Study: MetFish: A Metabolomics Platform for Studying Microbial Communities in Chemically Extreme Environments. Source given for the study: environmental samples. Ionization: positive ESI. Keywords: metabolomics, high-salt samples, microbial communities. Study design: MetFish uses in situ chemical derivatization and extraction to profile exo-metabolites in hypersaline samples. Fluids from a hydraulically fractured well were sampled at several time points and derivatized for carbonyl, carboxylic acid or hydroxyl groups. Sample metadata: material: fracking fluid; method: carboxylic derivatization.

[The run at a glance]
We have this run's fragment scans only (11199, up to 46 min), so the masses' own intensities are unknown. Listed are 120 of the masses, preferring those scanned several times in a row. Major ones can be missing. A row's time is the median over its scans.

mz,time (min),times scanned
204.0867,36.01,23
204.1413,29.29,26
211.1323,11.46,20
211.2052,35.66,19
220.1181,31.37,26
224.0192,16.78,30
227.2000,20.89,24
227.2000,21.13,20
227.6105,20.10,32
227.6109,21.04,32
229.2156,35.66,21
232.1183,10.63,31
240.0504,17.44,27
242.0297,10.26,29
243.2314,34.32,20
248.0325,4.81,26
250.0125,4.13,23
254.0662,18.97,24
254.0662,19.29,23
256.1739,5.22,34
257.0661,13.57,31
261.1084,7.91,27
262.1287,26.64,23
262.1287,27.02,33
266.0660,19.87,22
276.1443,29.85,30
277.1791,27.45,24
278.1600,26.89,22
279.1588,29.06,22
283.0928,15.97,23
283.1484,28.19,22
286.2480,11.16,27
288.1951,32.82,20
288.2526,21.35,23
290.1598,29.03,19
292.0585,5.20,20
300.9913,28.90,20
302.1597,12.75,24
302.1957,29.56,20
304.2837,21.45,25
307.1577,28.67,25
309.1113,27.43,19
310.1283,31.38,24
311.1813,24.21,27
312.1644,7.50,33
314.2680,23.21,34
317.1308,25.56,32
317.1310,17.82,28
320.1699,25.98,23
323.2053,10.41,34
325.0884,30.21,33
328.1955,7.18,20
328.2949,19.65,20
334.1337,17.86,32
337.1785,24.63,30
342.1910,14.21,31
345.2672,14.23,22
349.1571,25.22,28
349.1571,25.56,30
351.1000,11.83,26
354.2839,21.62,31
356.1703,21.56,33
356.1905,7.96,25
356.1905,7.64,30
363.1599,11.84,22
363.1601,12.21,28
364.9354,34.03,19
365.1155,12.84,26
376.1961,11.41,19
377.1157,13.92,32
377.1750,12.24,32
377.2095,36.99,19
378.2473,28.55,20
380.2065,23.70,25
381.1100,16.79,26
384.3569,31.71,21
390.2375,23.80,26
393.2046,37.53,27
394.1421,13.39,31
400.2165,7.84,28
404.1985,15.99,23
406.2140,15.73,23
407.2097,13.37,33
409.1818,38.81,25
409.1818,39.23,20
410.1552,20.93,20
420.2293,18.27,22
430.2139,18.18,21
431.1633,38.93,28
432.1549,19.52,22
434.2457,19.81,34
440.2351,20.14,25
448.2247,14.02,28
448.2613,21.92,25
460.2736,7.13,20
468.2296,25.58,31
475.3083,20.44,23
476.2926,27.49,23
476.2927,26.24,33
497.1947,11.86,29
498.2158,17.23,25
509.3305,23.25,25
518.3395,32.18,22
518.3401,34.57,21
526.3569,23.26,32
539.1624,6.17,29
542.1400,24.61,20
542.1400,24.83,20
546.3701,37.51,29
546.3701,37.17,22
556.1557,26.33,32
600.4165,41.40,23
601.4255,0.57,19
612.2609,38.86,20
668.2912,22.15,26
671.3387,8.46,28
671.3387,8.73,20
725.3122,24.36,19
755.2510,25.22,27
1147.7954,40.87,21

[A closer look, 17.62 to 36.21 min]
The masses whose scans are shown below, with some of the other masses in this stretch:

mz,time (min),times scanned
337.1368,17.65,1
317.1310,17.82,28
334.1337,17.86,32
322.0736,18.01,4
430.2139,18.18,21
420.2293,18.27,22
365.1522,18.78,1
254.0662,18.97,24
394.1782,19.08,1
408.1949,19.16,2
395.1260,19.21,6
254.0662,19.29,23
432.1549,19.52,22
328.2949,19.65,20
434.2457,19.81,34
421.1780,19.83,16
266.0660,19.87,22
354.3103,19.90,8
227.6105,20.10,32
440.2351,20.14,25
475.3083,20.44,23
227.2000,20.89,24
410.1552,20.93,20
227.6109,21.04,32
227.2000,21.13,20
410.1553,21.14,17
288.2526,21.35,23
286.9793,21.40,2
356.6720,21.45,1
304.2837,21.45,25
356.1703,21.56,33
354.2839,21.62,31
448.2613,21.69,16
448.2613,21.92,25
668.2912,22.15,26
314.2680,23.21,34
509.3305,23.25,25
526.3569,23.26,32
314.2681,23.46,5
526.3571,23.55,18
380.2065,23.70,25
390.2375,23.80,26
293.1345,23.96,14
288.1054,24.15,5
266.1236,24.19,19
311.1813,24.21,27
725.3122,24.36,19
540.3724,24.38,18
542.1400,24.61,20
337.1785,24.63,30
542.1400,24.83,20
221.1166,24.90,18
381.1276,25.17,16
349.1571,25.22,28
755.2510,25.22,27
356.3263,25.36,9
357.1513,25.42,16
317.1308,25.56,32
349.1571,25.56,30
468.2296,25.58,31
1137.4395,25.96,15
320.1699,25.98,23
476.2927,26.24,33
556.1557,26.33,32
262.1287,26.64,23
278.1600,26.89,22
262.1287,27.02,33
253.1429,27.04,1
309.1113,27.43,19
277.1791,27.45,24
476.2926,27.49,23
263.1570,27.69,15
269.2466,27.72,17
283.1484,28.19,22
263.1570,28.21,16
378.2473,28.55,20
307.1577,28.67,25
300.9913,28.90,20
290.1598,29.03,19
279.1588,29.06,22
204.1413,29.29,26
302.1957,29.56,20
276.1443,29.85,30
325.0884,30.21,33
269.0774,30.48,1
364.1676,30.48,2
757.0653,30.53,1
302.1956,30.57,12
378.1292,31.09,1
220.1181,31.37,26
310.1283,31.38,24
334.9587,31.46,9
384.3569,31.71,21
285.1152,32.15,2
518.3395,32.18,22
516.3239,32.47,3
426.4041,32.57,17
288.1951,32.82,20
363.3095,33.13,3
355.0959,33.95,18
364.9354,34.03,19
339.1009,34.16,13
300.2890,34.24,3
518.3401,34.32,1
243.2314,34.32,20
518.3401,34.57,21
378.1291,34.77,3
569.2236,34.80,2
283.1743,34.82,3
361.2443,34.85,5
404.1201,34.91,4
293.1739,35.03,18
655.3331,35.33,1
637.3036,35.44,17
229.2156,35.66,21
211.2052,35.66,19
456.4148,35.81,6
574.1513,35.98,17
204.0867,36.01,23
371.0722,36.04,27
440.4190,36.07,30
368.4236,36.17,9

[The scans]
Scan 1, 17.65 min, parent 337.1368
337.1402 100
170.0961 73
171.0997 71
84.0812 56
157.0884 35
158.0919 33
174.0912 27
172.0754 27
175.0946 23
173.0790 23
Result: By mass alone: 170.0961 C12H12N+, 158.0919 C6H12N3O2+, 84.0812 C5H10N+. Possible markers: 84.0812 (lysine or pipecolate immonium).

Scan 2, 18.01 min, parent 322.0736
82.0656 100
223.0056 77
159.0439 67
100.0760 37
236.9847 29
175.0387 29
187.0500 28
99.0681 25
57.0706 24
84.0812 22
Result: Reads as calcium adduct ion (CaC9H20N3O5S+). Estimated probability 0.54.

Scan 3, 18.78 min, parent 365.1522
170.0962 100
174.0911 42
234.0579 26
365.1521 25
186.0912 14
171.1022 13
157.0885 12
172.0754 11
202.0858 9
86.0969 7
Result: Tentatively CC(C)CC(NS(=O)(=O)c1cccc2c(N(C)C)cccc12)C(=O)O or a related isomer (C18H24N2O4S, [M+H]+). Estimated probability 0.52.
Chance of each structure for C18H24N2O4S [M+H]+: CC(C)CC(NS(=O)(=O)c1cccc2c(N(C)C)cccc12)C(=O)O, p=34%; CCC(C)C(NS(=O)(=O)c1cccc2c(N(C)C)cccc12)C(=O)O, p=14%; not listed, p=52%
Peaks: 86.0969 C5H12N+; 157.0885 C11H11N+•; 170.0962 C12H12N+; 172.0754 C11H10NO+; 174.0911 C11H12NO+; 186.0912 C12H12NO+; 202.0858 C12H12NO2+; 234.0579 C12H12NO2S+; 365.1521 C18H25N2O4S+ (precursor)

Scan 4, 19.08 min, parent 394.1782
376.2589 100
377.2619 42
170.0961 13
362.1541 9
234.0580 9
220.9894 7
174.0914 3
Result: Best ion formula, uncertain: C19H28N3O4S+. This scan alone may not settle the call. Some main peaks are unassigned, so the spectrum may be mixed.

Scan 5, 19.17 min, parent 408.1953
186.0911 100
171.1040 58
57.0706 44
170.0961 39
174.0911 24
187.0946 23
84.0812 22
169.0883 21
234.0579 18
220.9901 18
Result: Likely formula C20H29N3O4S ([M+H]+, ion C20H30N3O4S+). This scan alone may not settle the call. Estimated probability 0.88.
Chance of each structure for C20H29N3O4S [M+H]+: CCOC(=O)NCCCCCNS(=O)(=O)c1cccc2c(N(C)C)cccc12 (in silico), p=13%; not listed, p=87%
Peaks: 57.0706 C4H9+; 84.0812 C5H10N+; 169.0883 C12H11N+•; 170.0961 C12H12N+; 171.1040 C12H13N+•; 174.0911 C11H12NO+; 186.0911 C12H12NO+; 234.0579 C12H12NO2S+

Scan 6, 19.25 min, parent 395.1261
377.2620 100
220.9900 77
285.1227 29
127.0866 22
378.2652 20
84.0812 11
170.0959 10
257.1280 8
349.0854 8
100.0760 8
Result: Best ion formula, uncertain: C18H23N2O6S+. Estimated probability 0.59.
Peaks: 84.0812 C5H10N+; 100.0760 C5H10NO+; 127.0866 C6H11N2O+; 170.0959 C12H12N+; 257.1280 C15H17N2O2+; 285.1227 C16H17N2O3+; 349.0854 C16H17N2O5S+ (C2H6O lost)

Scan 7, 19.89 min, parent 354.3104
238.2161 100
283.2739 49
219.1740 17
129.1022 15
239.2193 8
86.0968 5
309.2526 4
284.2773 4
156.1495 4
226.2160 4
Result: Formula candidates: C20H40N3O2+, score 0.28. By mass alone: 86.0968 C5H12N+.

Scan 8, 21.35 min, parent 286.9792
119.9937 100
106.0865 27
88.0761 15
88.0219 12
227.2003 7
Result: No confident match or formula.

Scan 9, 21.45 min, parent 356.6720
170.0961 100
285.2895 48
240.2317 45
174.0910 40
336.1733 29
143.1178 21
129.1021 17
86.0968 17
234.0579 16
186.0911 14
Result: By mass alone: 86.0968 C5H12N+.

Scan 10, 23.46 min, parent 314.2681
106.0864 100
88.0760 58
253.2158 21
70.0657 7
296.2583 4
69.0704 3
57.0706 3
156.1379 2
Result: Tentatively the lipid FA 14:1 amide of diethanolamine (C18H35NO3, [M+H]+). Estimated probability 0.92.
Peaks: 70.0657 C4H8N+; 88.0760 C4H10NO+; 106.0864 C4H12NO2+; 253.2158 C16H29O2+ (C2H7NO lost); 296.2583 C18H34NO2+ (H2O lost)

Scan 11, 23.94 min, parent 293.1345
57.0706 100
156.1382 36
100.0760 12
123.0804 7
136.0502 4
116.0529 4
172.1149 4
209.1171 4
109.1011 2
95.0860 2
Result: Formula candidates: C12H25N2O2S2+, score 0.11. By mass alone: 100.0760 C5H10NO+, 57.0706 C4H9+.

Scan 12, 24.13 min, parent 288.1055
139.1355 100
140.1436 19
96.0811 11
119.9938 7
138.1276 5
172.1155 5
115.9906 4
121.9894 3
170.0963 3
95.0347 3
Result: Likely formula C11H23NO2S2 ([M+Na]+, ion C11H23NNaO2S2+). Another ion of the same compound would help confirm this. Estimated probability 0.74.
Peaks: 96.0811 C6H10N+; 119.9938 C3H6NS2+; 138.1276 C9H16N+; 140.1436 C9H18N+; 172.1155 C9H18NS+

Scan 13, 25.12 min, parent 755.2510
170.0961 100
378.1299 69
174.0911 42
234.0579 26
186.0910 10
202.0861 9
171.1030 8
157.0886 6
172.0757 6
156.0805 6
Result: Possibly a dimer of the ion at 378.1299. By mass alone: 170.0961 C12H12N+, 156.0805 C11H10N+.

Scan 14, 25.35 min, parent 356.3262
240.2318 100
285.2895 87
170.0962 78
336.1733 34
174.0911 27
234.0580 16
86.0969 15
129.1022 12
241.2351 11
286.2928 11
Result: Formula candidates: C20H42N3O2+, score 0.31. By mass alone: 86.0969 C5H12N+.

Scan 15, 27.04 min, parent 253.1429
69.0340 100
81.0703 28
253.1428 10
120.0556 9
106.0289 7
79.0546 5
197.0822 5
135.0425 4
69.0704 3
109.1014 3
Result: Likely formula C14H20O4 ([M+H]+, ion C14H21O4+). Estimated probability 0.71.
Peaks: 69.0340 C4H5O+; 79.0546 C6H7+; 81.0703 C6H9+; 197.0822 C10H13O4+ (C4H8 lost); 253.1428 C14H21O4+ (precursor)

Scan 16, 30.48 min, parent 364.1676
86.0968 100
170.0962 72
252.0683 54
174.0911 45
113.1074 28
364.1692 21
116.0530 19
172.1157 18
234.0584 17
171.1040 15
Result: Tentatively CN(C)c1cccc2c(S(=O)(=O)NCCCCCC(N)=O)cccc12 or a related isomer (C18H25N3O3S, [M+H]+). Estimated probability 0.51.
Peaks: 86.0968 C5H12N+; 113.1074 C6H13N2+; 116.0530 C5H10NS+; 170.0962 C12H12N+; 171.1040 C12H13N+•; 172.1157 C9H18NS+; 174.0911 C11H12NO+; 234.0584 C12H12NO2S+; 252.0683 C12H14NO3S+; 364.1692 C18H26N3O3S+ (precursor)

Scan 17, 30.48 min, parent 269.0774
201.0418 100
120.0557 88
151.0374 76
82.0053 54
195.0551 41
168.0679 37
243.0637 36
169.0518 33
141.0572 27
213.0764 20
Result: Best ion formula, uncertain: C12H9N6O2+. Estimated probability 0.57.
Chance of each structure for C12H8N6O2 [M+H]+: 5-(benzotriazol-1-yloxy)-2H-benzotriazol-4-ol, Oc1c(On2nnc3ccccc32)ccc2n[nH]nc12, p=20%; O=[N+]([O-])c1ccccc1N=Nn1nnc2ccccc21 (in silico), p=7%; not listed, p=73%
Peaks: 82.0053 C4H2O2+•; 120.0557 C6H6N3+; 169.0518 C9H5N4+; 201.0418 C9H5N4O2+ (C3H4N2 lost); 213.0764 C11H9N4O+ (CN2O lost); 243.0637 C10H7N6O2+ (C2H2 lost)

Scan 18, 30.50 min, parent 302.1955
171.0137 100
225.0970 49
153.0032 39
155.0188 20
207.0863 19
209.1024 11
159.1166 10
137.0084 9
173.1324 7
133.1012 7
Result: By mass alone: 173.1324 C13H17+, 133.1012 C10H13+.

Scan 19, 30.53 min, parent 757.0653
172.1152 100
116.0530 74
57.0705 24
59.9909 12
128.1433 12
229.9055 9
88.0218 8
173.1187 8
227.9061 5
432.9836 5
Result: By mass alone: 128.1433 C8H18N+, 57.0705 C4H9+.

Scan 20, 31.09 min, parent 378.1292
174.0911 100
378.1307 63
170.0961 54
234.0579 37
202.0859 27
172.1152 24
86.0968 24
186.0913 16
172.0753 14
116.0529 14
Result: Formula candidates: C18H24N3O2S2+, score 0.40. By mass alone: 170.0961 C12H12N+, 86.0968 C5H12N+.

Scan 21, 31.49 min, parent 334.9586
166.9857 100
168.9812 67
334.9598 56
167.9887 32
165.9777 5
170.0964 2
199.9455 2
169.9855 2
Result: Reads as inorganic or metal-containing ion. Estimated probability 0.80.

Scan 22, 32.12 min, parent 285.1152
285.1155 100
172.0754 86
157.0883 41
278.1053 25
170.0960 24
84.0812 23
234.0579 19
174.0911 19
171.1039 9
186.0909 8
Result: Reads as calcium adduct ion (CaC13H24NOCl+). Estimated probability 0.50.

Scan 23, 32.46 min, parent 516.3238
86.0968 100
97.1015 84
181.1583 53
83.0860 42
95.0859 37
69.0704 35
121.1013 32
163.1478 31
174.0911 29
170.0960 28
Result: Formula candidates: C37H42NO+, score 0.20. By mass alone: 170.0960 C12H12N+, 163.1478 C12H19+, 121.1013 C9H13+, 97.1015 C7H13+, 95.0859 C7H11+, 86.0968 C5H12N+, 83.0860 C6H11+, 69.0704 C5H9+.

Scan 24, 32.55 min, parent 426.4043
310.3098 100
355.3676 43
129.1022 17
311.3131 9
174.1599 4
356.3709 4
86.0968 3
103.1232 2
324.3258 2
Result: Formula candidates: C25H52N3O2+, score 0.49.

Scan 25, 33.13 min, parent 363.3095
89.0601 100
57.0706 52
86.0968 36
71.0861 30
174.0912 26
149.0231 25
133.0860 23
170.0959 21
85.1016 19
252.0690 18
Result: By mass alone: 89.0601 C4H9O2+, 86.0968 C5H12N+, 85.1016 C6H13+, 71.0861 C5H11+, 57.0706 C4H9+. Possible markers: 89.0601 (polyethylene glycol unit), 86.0968 (leucine or isoleucine immonium).

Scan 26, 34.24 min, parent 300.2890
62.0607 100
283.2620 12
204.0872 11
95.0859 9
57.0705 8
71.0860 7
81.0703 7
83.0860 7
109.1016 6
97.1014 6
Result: C18H37NO2, seen as [M+H]+. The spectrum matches Palmitoylethanolamide, C(CO)NC(=O)CCCCCCCCCCCCCCC (MSI level 2). The spectrum does not place double bonds or branches.
Peaks: 57.0705 C4H9+; 62.0607 C2H8NO+; 71.0860 C5H11+; 81.0703 C6H9+; 83.0860 C6H11+; 95.0859 C7H11+; 97.1014 C7H13+; 109.1016 C8H13+; 283.2620 C18H35O2+ (NH3 lost)

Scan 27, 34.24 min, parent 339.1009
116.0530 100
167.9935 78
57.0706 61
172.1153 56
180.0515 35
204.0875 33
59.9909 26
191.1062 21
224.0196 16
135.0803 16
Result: Likely formula C16H22N2S3 ([M+H]+, ion C16H23N2S3+). Estimated probability 0.96.
Chance of each structure for C16H22N2S3 [M+H]+: CC(C)CN(CC(C)C)C(=S)Sc1nc2ccccc2s1, p=16%; CCCCN(CCCC)C(=S)Sc1nc2ccccc2s1 (in silico), p=4%; not listed, p=80%
Peaks: 57.0706 C4H9+; 59.9909 CH2NS+; 116.0530 C5H10NS+; 167.9935 C7H6NS2+; 172.1153 C9H18NS+; 204.0875 C9H18NS2+

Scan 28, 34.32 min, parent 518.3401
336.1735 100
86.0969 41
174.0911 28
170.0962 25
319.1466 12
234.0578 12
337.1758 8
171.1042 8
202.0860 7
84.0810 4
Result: Likely formula C29H47N3O3S ([M+H]+, ion C29H48N3O3S+). Estimated probability 0.98.
Chance of each structure for C29H47N3O3S [M+H]+: CCCCCCCCCCCC(=O)NCCCCCNS(=O)(=O)c1cccc2c(N(C)C)cccc12 (in silico), p=22%; not listed, p=78%
Peaks: 84.0810 C5H10N+; 86.0969 C5H12N+; 170.0962 C12H12N+; 174.0911 C11H12NO+; 202.0860 C12H12NO2+; 234.0578 C12H12NO2S+; 319.1466 C17H23N2O2S+; 336.1735 C17H26N3O2S+

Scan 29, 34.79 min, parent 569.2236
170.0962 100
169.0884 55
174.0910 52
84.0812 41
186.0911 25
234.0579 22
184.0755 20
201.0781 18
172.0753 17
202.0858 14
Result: [M+H]+ of C29H36N4O4S2; best candidate, uncertain: CN(C)c1cccc2c(S(=O)(=O)NCCCCCNS(=O)(=O)c3cccc4c(N(C)C)cccc34)cccc12. Estimated probability 0.57.
Chance of each structure for C29H36N4O4S2 [M+H]+: CN(C)c1cccc2c(S(=O)(=O)NCCCCCNS(=O)(=O)c3cccc4c(N(C)C)cccc34)cccc12, p=57%; CN(C)c1cccc2c(S(=O)(=O)N(CCCCCN)S(=O)(=O)c3cccc4c(N(C)C)cccc34)cccc12, p=7%; not listed, p=36%
Peaks: 84.0812 C5H10N+; 169.0884 C12H11N+•; 170.0962 C12H12N+; 172.0753 C11H10NO+; 174.0910 C11H12NO+; 186.0911 C12H12NO+; 201.0781 C10H9N4O+; 202.0858 C12H12NO2+; 234.0579 C12H12NO2S+

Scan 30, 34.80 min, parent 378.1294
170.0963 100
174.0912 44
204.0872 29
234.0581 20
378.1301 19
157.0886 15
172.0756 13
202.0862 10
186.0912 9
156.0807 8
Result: Reads as calcium adduct ion (CaC14H25N3O5Na+). Estimated probability 0.57.

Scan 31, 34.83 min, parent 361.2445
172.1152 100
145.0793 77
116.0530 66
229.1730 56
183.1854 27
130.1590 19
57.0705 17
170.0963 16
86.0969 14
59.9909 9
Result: By mass alone: 130.1590 C8H20N+, 86.0969 C5H12N+, 57.0705 C4H9+.

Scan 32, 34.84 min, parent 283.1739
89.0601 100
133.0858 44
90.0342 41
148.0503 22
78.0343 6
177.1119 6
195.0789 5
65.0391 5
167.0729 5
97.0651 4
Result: [M+H]+ of C12H26O7; best candidate, uncertain: Hexaethylene glycol, OCCOCCOCCOCCOCCOCCO. Estimated probability 0.58.
Chance of each structure for C12H26O7 [M+H]+: Hexaethylene glycol, OCCOCCOCCOCCOCCOCCO, p=58%; not listed, p=42%
Peaks: 65.0391 C5H5+; 89.0601 C4H9O2+; 133.0858 C6H13O3+; 177.1119 C8H17O4+

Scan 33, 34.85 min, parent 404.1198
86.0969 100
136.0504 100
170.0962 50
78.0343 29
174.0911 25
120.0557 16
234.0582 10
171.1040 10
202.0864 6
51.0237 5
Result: Formula candidates: C20H17F3N3O3+, score 0.09. By mass alone: 170.0962 C12H12N+, 86.0969 C5H12N+, 78.0343 C5H4N+, 51.0237 C4H3+.

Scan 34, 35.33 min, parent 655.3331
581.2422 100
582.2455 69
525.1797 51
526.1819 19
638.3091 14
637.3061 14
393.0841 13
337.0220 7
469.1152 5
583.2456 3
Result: Best ion formula, uncertain: C33H54NO8P2+. The selected precursor is its M+1 isotope peak. Estimated probability 0.75.

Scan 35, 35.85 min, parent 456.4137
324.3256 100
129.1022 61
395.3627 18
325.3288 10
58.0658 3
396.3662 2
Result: Formula candidates: C26H54N3O3+, score 0.13.

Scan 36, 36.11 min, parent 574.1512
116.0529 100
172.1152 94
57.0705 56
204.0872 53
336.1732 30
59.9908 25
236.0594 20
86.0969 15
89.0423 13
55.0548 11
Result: Formula candidates: C31H28NO8S+, score 0.32. By mass alone: 86.0969 C5H12N+, 57.0705 C4H9+, 55.0548 C4H7+.

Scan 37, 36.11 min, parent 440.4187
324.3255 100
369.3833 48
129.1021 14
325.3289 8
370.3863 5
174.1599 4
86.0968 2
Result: Formula candidates: C26H54N3O2+, score 0.67. If right, neutral C26H53N3O2, [M+H]+. If C26H54N3O2+: peaks explained: 369.3833 C23H49N2O+, 324.3255 C21H42NO+, 129.1021 C6H13N2O+.

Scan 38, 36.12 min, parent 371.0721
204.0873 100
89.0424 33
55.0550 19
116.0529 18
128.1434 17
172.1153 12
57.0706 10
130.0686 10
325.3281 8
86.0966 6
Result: Formula candidates: C15H19N2O5S2+, score 0.44. By mass alone: 128.1434 C8H18N+, 86.0966 C5H12N+, 57.0706 C4H9+, 55.0550 C4H7+.

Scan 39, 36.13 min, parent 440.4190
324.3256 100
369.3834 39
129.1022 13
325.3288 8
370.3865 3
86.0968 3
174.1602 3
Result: Formula candidates: C26H54N3O2+, score 0.72. If right, neutral C26H53N3O2, [M+H]+. If C26H54N3O2+: assigned ions: 369.3834 C23H49N2O+, 324.3256 C21H42NO+, 129.1022 C6H13N2O+.

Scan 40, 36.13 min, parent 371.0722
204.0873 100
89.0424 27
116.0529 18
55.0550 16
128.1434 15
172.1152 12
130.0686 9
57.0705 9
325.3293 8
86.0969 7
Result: Formula candidates: C15H19N2O5S2+, score 0.48. By mass alone: 128.1434 C8H18N+, 86.0969 C5H12N+, 57.0705 C4H9+, 55.0550 C4H7+.

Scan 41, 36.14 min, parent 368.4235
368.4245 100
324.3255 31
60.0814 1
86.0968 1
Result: Best ion formula, uncertain: C25H54N+.

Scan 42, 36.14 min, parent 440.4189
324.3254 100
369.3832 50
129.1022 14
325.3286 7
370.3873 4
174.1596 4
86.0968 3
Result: Formula candidates: C26H54N3O2+, score 0.71. If right, neutral C26H53N3O2, [M+H]+. If C26H54N3O2+: fragments: 369.3832 C23H49N2O+, 324.3254 C21H42NO+, 129.1022 C6H13N2O+.

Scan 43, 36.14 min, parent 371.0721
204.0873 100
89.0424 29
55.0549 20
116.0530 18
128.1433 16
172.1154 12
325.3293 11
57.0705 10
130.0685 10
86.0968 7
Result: Formula candidates: C15H19N2O5S2+, score 0.43. By mass alone: 128.1433 C8H18N+, 86.0968 C5H12N+, 57.0705 C4H9+, 55.0549 C4H7+.

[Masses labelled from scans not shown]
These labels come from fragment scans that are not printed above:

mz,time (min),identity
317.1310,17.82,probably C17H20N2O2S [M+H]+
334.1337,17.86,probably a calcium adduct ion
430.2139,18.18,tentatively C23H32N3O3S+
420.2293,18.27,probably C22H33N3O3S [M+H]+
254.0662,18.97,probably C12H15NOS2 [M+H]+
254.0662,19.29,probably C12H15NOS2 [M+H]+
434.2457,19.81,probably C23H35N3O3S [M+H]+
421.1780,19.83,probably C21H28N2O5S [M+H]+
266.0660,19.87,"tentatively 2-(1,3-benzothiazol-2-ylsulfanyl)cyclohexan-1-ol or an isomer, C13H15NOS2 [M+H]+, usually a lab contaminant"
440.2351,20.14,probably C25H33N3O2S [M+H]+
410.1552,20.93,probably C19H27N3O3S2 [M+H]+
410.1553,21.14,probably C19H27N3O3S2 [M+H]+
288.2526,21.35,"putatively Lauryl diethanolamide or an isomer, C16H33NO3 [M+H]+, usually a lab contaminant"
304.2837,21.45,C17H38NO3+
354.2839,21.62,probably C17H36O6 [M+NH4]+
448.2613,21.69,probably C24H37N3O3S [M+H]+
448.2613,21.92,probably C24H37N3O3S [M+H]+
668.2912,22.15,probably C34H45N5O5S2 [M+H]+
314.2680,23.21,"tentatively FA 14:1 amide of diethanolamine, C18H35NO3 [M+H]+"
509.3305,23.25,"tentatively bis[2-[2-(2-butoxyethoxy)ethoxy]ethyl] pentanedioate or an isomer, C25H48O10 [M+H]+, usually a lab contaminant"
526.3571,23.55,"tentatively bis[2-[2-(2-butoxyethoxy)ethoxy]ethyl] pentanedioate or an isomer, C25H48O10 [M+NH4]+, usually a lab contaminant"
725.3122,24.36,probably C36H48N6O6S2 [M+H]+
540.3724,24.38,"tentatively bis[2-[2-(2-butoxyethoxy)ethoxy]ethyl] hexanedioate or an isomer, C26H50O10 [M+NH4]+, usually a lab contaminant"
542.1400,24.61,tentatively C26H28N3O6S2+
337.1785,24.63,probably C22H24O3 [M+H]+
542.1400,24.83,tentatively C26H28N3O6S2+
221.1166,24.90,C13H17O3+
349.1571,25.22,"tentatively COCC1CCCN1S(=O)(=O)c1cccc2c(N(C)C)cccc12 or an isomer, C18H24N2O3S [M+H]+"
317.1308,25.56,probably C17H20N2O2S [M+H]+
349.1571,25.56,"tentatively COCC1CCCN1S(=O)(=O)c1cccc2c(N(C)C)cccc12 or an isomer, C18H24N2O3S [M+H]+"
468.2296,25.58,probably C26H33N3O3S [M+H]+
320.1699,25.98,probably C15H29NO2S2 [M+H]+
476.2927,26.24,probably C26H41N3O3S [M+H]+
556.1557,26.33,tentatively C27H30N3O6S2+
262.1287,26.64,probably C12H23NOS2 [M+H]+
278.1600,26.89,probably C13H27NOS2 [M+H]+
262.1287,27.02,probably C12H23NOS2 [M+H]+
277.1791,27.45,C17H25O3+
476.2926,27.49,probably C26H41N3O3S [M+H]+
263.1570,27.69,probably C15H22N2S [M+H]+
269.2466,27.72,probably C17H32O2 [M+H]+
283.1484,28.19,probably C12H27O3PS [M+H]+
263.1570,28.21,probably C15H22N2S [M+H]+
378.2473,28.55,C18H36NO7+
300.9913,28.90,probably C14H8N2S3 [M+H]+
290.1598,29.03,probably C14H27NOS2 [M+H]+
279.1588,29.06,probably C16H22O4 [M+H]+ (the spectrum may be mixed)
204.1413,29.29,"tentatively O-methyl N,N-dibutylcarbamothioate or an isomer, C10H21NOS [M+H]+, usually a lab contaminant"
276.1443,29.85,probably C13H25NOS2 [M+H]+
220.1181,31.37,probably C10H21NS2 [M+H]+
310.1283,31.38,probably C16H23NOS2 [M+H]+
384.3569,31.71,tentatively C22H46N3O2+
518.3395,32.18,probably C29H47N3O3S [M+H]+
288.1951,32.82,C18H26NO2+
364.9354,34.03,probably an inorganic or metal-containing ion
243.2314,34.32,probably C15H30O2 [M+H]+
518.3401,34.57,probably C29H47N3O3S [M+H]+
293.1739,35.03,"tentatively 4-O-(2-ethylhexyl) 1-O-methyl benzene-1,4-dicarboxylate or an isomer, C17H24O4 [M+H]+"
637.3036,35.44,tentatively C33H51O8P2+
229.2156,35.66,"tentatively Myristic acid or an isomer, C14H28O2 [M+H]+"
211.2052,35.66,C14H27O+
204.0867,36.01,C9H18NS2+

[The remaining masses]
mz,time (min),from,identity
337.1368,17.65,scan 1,unknown
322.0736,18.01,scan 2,probably a calcium adduct ion
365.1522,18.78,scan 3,"tentatively CC(C)CC(NS(=O)(=O)c1cccc2c(N(C)C)cccc12)C(=O)O or an isomer, C18H24N2O4S [M+H]+"
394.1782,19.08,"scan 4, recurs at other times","tentatively C19H28N3O4S+ (the spectrum may be mixed) (perhaps background, or a peak's tail)"
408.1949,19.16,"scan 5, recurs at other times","probably C20H29N3O4S [M+H]+ (perhaps background, or a peak's tail)"
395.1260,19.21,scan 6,tentatively C18H23N2O6S+
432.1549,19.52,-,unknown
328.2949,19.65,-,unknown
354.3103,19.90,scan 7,unknown
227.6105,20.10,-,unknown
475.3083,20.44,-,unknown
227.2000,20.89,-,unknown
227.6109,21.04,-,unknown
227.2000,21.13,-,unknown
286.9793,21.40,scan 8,unknown
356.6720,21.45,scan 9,unknown
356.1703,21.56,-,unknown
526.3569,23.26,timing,"probably [M+NH4]+ of the molecule that gives 509.3305 (C25H48O10), usually a lab contaminant"
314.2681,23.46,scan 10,"tentatively FA 14:1 amide of diethanolamine, C18H35NO3 [M+H]+"
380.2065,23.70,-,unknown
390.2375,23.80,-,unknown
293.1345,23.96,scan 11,unknown
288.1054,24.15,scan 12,probably C11H23NO2S2 [M+Na]+
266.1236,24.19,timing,probably [M+H]+ of the molecule that gives 288.1054 (C11H23NO2S2)
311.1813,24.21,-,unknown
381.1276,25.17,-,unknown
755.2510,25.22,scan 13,unknown
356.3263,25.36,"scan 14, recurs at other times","unknown (perhaps background, or a peak's tail)"
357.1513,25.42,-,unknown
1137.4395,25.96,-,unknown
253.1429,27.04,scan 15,probably C14H20O4 [M+H]+
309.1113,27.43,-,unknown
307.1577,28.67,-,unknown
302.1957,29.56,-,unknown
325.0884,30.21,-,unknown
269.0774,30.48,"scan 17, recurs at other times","tentatively C12H9N6O2+ (perhaps background, or a peak's tail)"
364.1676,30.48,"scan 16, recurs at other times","tentatively CN(C)c1cccc2c(S(=O)(=O)NCCCCCC(N)=O)cccc12 or an isomer, C18H25N3O3S [M+H]+ (perhaps background, or a peak's tail)"
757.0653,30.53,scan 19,unknown
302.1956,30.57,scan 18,unknown
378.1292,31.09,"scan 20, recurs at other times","unknown (perhaps background, or a peak's tail)"
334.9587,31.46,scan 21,probably an inorganic or metal-containing ion
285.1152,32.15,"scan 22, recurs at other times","probably a calcium adduct ion (perhaps background, or a peak's tail)"
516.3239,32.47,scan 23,unknown
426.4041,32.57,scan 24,unknown
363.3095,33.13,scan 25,unknown
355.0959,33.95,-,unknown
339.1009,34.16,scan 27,probably C16H22N2S3 [M+H]+
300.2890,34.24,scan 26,"putatively Palmitoylethanolamide or an isomer, C18H37NO2 [M+H]+"
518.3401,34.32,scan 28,probably C29H47N3O3S [M+H]+
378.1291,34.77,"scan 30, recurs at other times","probably a calcium adduct ion (perhaps background, or a peak's tail)"
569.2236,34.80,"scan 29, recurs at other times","tentatively CN(C)c1cccc2c(S(=O)(=O)NCCCCCNS(=O)(=O)c3cccc4c(N(C)C)cccc34)cccc12, C29H36N4O4S2 [M+H]+ (perhaps background, or a peak's tail)"
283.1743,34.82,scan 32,"tentatively Hexaethylene glycol, C12H26O7 [M+H]+, usually a lab contaminant"
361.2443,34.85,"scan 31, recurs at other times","unknown (perhaps background, or a peak's tail)"
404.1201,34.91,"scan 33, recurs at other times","unknown (perhaps background, or a peak's tail)"
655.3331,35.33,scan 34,perhaps an isotope peak of C33H54NO8P2+
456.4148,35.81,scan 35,unknown
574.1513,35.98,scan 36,unknown
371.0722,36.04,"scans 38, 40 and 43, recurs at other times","unknown (perhaps background, or a peak's tail)"
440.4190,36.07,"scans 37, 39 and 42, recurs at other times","unknown (perhaps background, or a peak's tail)"
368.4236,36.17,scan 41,tentatively C25H54N+

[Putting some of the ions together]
- At 23.25 min, 2 masses probably come from one molecule, tentatively bis[2-[2-(2-butoxyethoxy)ethoxy]ethyl] pentanedioate or an isomer (C25H48O10), usually a lab contaminant: 509.3305 [M+H]+ and 526.3569 [M+NH4]+.
- At 24.15 min, 2 masses probably come from one molecule, C11H23NO2S2: 288.1054 [M+Na]+ and 266.1236 [M+H]+.